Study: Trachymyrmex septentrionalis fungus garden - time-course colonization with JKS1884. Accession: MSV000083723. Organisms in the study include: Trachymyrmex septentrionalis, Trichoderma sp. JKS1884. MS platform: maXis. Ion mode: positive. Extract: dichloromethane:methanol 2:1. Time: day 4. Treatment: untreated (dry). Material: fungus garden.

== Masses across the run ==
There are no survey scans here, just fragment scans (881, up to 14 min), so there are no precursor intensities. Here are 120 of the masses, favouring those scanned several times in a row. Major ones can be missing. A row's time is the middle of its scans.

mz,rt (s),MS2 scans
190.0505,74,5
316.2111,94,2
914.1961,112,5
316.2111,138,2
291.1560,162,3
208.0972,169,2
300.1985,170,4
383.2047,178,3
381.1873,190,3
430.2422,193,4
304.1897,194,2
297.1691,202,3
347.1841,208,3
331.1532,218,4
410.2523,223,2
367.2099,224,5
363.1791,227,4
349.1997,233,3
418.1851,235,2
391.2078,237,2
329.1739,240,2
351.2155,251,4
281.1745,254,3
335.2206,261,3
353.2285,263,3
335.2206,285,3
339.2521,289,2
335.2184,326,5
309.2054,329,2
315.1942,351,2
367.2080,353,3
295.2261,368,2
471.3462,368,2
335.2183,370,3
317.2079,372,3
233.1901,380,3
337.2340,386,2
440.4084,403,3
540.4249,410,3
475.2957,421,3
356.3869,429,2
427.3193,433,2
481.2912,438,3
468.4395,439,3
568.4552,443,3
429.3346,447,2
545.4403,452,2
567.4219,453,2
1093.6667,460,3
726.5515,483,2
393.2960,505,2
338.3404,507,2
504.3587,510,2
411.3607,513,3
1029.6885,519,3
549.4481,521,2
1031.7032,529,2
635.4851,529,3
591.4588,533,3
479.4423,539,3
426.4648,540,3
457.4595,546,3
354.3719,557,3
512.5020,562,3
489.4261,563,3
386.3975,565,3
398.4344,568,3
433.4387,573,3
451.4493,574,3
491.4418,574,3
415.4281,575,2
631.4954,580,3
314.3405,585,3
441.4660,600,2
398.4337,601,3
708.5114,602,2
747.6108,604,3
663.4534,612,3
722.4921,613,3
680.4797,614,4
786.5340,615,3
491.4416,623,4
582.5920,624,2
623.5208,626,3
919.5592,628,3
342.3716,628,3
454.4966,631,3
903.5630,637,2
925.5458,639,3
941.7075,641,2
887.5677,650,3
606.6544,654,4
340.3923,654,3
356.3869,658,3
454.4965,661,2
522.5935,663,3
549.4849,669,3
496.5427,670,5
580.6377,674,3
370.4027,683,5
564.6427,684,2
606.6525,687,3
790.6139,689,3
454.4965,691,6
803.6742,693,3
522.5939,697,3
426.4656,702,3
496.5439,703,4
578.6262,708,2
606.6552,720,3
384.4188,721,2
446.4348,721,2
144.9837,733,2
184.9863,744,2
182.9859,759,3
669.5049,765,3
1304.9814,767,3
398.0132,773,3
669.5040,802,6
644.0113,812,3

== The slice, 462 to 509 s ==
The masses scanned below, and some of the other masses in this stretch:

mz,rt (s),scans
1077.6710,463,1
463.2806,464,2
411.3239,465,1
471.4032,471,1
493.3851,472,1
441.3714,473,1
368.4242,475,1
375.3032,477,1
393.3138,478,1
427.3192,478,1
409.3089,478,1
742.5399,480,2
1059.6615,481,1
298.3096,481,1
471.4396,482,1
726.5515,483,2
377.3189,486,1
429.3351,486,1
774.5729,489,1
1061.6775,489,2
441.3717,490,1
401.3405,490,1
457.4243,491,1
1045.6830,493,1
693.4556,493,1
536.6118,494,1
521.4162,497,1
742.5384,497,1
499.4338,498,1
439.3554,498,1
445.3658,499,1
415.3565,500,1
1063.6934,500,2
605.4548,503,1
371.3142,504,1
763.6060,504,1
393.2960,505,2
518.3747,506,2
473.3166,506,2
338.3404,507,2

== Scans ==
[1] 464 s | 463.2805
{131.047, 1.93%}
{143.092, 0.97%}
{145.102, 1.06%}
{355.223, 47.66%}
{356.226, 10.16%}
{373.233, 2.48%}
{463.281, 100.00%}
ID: Best ion formula, uncertain: C28H40NaO4+. This scan alone may not settle the call.

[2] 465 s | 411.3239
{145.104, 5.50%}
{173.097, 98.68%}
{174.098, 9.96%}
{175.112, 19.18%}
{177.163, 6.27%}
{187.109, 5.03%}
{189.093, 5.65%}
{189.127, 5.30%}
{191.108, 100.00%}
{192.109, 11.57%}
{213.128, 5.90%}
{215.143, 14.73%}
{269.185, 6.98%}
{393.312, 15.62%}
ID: C28H43O2+; most likely C28H42O2 as [M+H]+. No structure assigned. Likely class: Steroids and steroid derivatives.
Peaks: m/z 173.097 C12H13O+ | m/z 175.112 C12H15O+ | m/z 189.127 C13H17O+ | m/z 191.108 C12H15O2+ | m/z 213.128 C15H17O+ | m/z 215.143 C15H19O+
Candidates, with the chance of each: C=C(CCC(C)C1CCC2C3=C(CCC21C)C1(C)CCC(O)CC1=CC3=O)C(C)C as [M+H]+ (in silico): 18% | Ergosterol peroxide, CC(C)C(C)C=CC(C)C1CCC2C1(C)CCC1C23C=CC2(CC(O)CCC12C)OO3 as [M+H-H2O]+: 13% | other: 69%

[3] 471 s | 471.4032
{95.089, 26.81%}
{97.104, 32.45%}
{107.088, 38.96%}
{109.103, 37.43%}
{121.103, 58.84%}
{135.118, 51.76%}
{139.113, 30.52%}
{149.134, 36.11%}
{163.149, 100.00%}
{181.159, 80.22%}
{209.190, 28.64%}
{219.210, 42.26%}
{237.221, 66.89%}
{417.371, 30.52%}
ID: Tentatively 14-(14-hydroxytetradecanoyloxy)tetradecanoic acid, O=C(O)CCCCCCCCCCCCCOC(=O)CCCCCCCCCCCCCO or a related isomer (C28H54O5, [M+H]+).
Peaks: m/z 135.118 C10H15+ | m/z 139.113 C9H15O+ | m/z 149.134 C11H17+ | m/z 163.149 C12H19+ | m/z 181.159 C12H21O+ | m/z 209.190 C14H25O+ | m/z 219.210 C16H27+ | m/z 237.221 C16H29O+

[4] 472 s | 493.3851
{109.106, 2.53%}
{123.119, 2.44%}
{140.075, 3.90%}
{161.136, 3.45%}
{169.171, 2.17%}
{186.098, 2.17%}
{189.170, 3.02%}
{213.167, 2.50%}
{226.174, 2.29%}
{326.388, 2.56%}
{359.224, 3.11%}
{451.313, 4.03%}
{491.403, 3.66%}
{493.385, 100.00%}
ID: Comes out with scan 3, and the two masses fit one molecule, C28H54O5, as [M+H]+ there and [M+Na]+ here. So this ion is probably C28H54NaO5+.

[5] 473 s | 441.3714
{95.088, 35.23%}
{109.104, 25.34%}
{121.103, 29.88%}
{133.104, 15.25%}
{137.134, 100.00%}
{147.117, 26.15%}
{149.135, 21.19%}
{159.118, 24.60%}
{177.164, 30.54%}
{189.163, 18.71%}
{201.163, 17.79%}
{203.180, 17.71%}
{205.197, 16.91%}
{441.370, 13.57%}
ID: Low-mass fragments fit 159.118 C12H15+, 147.117 C11H15+, 137.134 C10H17+, 121.103 C9H13+.

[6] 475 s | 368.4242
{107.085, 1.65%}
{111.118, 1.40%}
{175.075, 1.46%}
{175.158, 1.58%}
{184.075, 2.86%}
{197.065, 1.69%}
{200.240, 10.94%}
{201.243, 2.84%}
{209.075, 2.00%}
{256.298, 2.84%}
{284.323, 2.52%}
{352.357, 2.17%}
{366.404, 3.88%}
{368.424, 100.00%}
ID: Ion formula C25H54N+; adduct and structure open.

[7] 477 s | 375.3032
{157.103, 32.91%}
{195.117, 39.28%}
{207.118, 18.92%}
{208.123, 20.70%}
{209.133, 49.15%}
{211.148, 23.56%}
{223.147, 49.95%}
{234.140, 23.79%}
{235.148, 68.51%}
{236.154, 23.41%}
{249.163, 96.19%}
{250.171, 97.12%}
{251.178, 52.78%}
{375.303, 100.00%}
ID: Unknown.

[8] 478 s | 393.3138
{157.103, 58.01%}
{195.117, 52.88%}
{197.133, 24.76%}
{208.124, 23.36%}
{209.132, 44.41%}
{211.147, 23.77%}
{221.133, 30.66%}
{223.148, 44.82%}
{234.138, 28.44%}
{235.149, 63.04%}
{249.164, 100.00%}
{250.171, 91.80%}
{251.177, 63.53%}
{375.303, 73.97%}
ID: Best ion formula, uncertain: C28H41O+. Another ion of the same compound would help confirm this.
Peaks: m/z 195.117 C15H15+ | m/z 197.133 C15H17+ | m/z 221.133 C17H17+ | m/z 223.148 C17H19+ | m/z 235.149 C18H19+ | m/z 249.164 C19H21+ | m/z 250.171 C19H22+•

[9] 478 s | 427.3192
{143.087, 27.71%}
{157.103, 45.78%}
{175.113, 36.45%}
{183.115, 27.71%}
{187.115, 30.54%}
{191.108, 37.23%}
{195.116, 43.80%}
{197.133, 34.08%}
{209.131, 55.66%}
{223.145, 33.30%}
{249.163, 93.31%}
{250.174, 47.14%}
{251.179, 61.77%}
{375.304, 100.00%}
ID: Ion formula C28H43O3+; adduct and structure open. This scan alone may not settle the call.

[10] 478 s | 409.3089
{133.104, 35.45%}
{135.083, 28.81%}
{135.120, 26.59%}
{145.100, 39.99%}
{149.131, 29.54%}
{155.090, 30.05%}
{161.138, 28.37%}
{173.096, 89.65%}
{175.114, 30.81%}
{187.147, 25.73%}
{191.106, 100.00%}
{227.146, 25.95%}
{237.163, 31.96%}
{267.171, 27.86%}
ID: Best ion formula, uncertain: C28H41O2+. This scan alone may not settle the call.

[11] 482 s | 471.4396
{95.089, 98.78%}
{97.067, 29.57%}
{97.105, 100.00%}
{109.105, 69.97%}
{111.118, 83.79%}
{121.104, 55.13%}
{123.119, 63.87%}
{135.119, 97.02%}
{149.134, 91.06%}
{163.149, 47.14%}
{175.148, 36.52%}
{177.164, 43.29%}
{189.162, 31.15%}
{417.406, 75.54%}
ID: Low-mass fragments fit 163.149 C12H19+, 149.134 C11H17+, 111.118 C8H15+.

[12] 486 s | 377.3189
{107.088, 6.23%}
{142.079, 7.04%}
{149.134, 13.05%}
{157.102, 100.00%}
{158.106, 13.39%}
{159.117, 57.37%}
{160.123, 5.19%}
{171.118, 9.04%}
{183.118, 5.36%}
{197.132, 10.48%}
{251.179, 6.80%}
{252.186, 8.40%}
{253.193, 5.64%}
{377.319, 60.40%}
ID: Ion formula C28H41+; adduct and structure open. This scan alone may not settle the call.
Peaks: m/z 149.134 C11H17+ | m/z 157.102 C12H13+ | m/z 159.117 C12H15+ | m/z 171.118 C13H15+ | m/z 183.118 C14H15+ | m/z 377.319 C28H41+ precursor

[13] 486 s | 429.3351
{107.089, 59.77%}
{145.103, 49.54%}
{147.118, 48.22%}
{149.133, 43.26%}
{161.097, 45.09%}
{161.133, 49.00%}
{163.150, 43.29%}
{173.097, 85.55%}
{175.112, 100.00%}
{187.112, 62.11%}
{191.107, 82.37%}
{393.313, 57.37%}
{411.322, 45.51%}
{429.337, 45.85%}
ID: C28H45O3+; most likely C28H44O3 as [M+H]+. No structure assigned. Likely class: Steroids and steroid derivatives.
Peaks: m/z 145.103 C11H13+ | m/z 147.118 C11H15+ | m/z 149.133 C11H17+ | m/z 161.097 C11H13O+ | m/z 161.133 C12H17+ | m/z 163.150 C12H19+ | m/z 173.097 C12H13O+ | m/z 175.112 C12H15O+ | m/z 187.112 C13H15O+ | m/z 191.107 C12H15O2+ | m/z 429.337 C28H45O3+ precursor
Candidates for C28H44O3 [M+H]+, with the chance of each: Ergosterol peroxide, CC(C)C(C)C=CC(C)C1CCC2C1(C)CCC1C23C=CC2(CC(O)CCC12C)OO3: 30% | CC(C)CC=CC(C)C1CCC2C1(C)CCC1C23C=CC2(CC(C)(O)CCC12C)OO3: 9% | CC(C)C(C)C=CC(C)C1CCC2(C)C1CCC1C3(C)CCC(O)CC34C=CC12OO4: 4% | other: 57%

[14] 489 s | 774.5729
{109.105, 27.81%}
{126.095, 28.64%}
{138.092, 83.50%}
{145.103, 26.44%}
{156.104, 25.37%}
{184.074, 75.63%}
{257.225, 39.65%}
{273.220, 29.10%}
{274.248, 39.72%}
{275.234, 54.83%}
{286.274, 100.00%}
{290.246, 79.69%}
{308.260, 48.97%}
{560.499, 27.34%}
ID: Low-mass fragments fit 145.103 C11H13+.

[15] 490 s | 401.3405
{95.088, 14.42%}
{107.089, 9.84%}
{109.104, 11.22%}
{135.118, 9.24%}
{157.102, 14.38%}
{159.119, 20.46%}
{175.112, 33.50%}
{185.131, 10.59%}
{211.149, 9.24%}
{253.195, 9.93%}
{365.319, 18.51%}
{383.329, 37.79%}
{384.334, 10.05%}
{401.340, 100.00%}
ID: Low-mass fragments fit 159.119 C12H15+, 157.102 C12H13+, 135.118 C10H15+.

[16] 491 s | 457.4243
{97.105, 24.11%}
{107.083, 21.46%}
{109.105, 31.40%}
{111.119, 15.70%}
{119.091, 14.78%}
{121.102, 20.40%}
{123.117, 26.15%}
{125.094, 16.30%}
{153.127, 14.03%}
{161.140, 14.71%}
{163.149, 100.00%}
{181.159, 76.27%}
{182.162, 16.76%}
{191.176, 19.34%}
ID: Best ion formula, uncertain: C28H57O4+.

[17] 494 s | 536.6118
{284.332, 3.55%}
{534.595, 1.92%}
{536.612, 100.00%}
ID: Ion formula C37H78N+; adduct and structure open. Likely class: Organonitrogen compounds.
Peaks: m/z 284.332 C19H42N+ | m/z 536.612 C37H78N+ precursor

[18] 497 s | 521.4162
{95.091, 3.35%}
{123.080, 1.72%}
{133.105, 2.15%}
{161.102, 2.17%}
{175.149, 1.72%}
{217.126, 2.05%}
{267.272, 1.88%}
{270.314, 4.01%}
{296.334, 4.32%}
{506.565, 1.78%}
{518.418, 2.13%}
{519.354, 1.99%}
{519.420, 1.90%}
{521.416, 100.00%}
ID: Ion formula C30H58NaO5+; adduct and structure open. Another ion of the same compound would help confirm this.

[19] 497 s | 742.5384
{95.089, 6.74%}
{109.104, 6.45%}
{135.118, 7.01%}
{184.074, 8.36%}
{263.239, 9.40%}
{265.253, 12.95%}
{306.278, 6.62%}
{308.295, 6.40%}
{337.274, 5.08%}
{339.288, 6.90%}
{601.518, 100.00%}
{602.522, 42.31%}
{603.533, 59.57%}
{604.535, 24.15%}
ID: Ion formula C41H77NO8P+; adduct and structure open. Likely class: Glycerophospholipids.
Peaks: m/z 135.118 C10H15+ | m/z 184.074 C5H15NO4P+ | m/z 263.239 C18H31O+ | m/z 265.253 C18H33O+ | m/z 308.295 C20H38NO+ | m/z 337.274 C21H37O3+ | m/z 601.518 C39H69O4+

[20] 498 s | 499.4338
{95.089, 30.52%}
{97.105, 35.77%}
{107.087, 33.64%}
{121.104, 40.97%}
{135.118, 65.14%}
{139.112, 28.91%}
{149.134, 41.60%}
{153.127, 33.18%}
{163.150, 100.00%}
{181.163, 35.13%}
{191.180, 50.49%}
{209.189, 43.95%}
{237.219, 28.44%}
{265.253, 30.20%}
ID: Ion formula C30H59O5+; adduct and structure open. This scan alone may not settle the call.

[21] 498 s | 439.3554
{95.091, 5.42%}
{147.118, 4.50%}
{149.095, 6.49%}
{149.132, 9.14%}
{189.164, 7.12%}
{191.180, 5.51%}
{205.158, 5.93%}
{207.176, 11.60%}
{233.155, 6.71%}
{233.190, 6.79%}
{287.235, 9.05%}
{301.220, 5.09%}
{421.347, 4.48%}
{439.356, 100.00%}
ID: C30H47O2+; most likely C30H46O2 as [M+H]+. No structure assigned. Likely class: Prenol lipids.
Peaks: m/z 147.118 C11H15+ | m/z 189.164 C14H21+ | m/z 191.180 C14H23+ | m/z 205.158 C14H21O+ | m/z 207.176 C14H23O+ | m/z 233.155 C15H21O2+ | m/z 233.190 C16H25O+ | m/z 421.347 C30H45O+ (H2O lost) | m/z 439.356 C30H47O2+ precursor

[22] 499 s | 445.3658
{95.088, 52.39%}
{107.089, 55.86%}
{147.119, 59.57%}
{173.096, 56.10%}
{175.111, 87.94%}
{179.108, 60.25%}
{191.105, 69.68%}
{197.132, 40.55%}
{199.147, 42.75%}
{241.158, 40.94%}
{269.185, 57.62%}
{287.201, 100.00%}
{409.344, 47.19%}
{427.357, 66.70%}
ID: Mass differences fit H2O to 427.357.

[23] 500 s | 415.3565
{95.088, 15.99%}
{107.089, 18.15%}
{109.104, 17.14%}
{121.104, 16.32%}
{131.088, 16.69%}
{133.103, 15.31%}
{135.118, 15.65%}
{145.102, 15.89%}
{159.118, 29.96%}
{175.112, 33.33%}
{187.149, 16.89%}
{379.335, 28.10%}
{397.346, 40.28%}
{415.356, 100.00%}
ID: Ion formula C28H47O2+; adduct and structure open. This scan alone may not settle the call.

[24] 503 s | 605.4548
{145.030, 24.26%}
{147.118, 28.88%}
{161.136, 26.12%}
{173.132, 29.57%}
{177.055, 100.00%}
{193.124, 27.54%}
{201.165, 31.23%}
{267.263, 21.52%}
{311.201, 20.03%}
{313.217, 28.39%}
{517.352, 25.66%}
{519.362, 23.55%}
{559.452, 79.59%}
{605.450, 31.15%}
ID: Ion formula C40H61O4+; adduct and structure open.
Peaks: m/z 145.030 C9H5O2+ | m/z 147.118 C11H15+ | m/z 177.055 C10H9O3+ | m/z 193.124 C12H17O2+ | m/z 201.165 C15H21+ | m/z 311.201 C21H27O2+ | m/z 313.217 C21H29O2+ | m/z 559.452 C39H59O2+ (CH2O2 lost)

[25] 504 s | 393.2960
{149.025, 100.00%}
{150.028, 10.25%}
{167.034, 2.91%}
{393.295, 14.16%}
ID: C22H42NaO4+; most likely C22H42O4 as [M+Na]+. No structure assigned.

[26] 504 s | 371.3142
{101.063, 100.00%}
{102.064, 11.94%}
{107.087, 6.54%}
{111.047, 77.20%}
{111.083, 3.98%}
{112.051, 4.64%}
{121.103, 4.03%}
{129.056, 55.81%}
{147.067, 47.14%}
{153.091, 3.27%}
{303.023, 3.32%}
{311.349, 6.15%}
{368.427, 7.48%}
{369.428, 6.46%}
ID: Appears at about the same time as scan 25, and together they fit one molecule, C22H42O4, as [M+Na]+ there and [M+H]+ here. The ion is then C22H43O4+.

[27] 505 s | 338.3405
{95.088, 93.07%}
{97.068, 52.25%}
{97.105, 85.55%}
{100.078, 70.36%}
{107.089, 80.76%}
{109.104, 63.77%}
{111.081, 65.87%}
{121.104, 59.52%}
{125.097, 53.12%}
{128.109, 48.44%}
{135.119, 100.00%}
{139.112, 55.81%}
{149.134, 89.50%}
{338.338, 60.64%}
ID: Low-mass fragments fit 125.097 C8H13O+.

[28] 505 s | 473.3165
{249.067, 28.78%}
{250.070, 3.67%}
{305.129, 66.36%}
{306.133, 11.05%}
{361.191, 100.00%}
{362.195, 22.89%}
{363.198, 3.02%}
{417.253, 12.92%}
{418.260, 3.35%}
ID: Tentative formulas, best first: C31H41N2O2+, score 0.13.

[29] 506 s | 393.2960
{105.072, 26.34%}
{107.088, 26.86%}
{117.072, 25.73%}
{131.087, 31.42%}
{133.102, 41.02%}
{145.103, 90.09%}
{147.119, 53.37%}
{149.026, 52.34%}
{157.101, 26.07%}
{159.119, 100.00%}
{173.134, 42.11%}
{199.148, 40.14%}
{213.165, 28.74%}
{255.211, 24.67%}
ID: Best ion formula, uncertain: C22H42NaO4+. This scan alone may not settle the call. Some main peaks are unassigned, so the spectrum may be mixed.

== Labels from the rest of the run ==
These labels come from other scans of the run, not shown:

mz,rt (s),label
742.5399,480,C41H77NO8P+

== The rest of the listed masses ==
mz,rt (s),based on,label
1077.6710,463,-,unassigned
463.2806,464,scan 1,tentatively C28H40NaO4+
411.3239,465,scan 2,probably C28H42O2 [M+H]+
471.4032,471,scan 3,"tentatively 14-(14-hydroxytetradecanoyloxy)tetradecanoic acid or an isomer, C28H54O5 [M+H]+"
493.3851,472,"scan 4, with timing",probably [M+Na]+ of the molecule that gives 471.4032 (C28H54O5)
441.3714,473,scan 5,unassigned
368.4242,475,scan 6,probably C25H54N+
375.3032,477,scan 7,unassigned
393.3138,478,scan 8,tentatively C28H41O+
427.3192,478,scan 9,probably C28H43O3+
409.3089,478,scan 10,tentatively C28H41O2+
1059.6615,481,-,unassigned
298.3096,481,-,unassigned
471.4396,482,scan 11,unassigned
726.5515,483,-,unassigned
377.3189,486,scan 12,probably C28H41+
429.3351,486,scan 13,probably C28H44O3 [M+H]+
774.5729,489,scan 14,unassigned
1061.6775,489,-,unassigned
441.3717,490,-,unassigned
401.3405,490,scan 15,unassigned
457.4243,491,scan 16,tentatively C28H57O4+
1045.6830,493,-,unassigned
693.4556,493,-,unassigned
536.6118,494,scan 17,C37H78N+
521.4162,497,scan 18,probably C30H58NaO5+
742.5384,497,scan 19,C41H77NO8P+
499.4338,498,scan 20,probably C30H59O5+
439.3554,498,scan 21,probably C30H46O2 [M+H]+
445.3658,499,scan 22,unassigned
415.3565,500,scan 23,probably C28H47O2+
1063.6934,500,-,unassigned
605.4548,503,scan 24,C40H61O4+
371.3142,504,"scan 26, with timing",probably [M+H]+ of the molecule that gives 393.2960 (C22H42O4)
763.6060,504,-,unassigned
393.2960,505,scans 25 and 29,probably C22H42O4 [M+Na]+
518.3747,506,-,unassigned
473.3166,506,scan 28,unassigned
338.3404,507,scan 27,unassigned

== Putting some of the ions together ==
- At 471 s, 2 masses probably come from one molecule, tentatively 14-(14-hydroxytetradecanoyloxy)tetradecanoic acid or an isomer (C28H54O5): 471.4032 [M+H]+ and 493.3851 [M+Na]+.
- At 505 s, 2 masses probably come from one molecule, C22H42O4: 393.2960 [M+Na]+ and 371.3142 [M+H]+.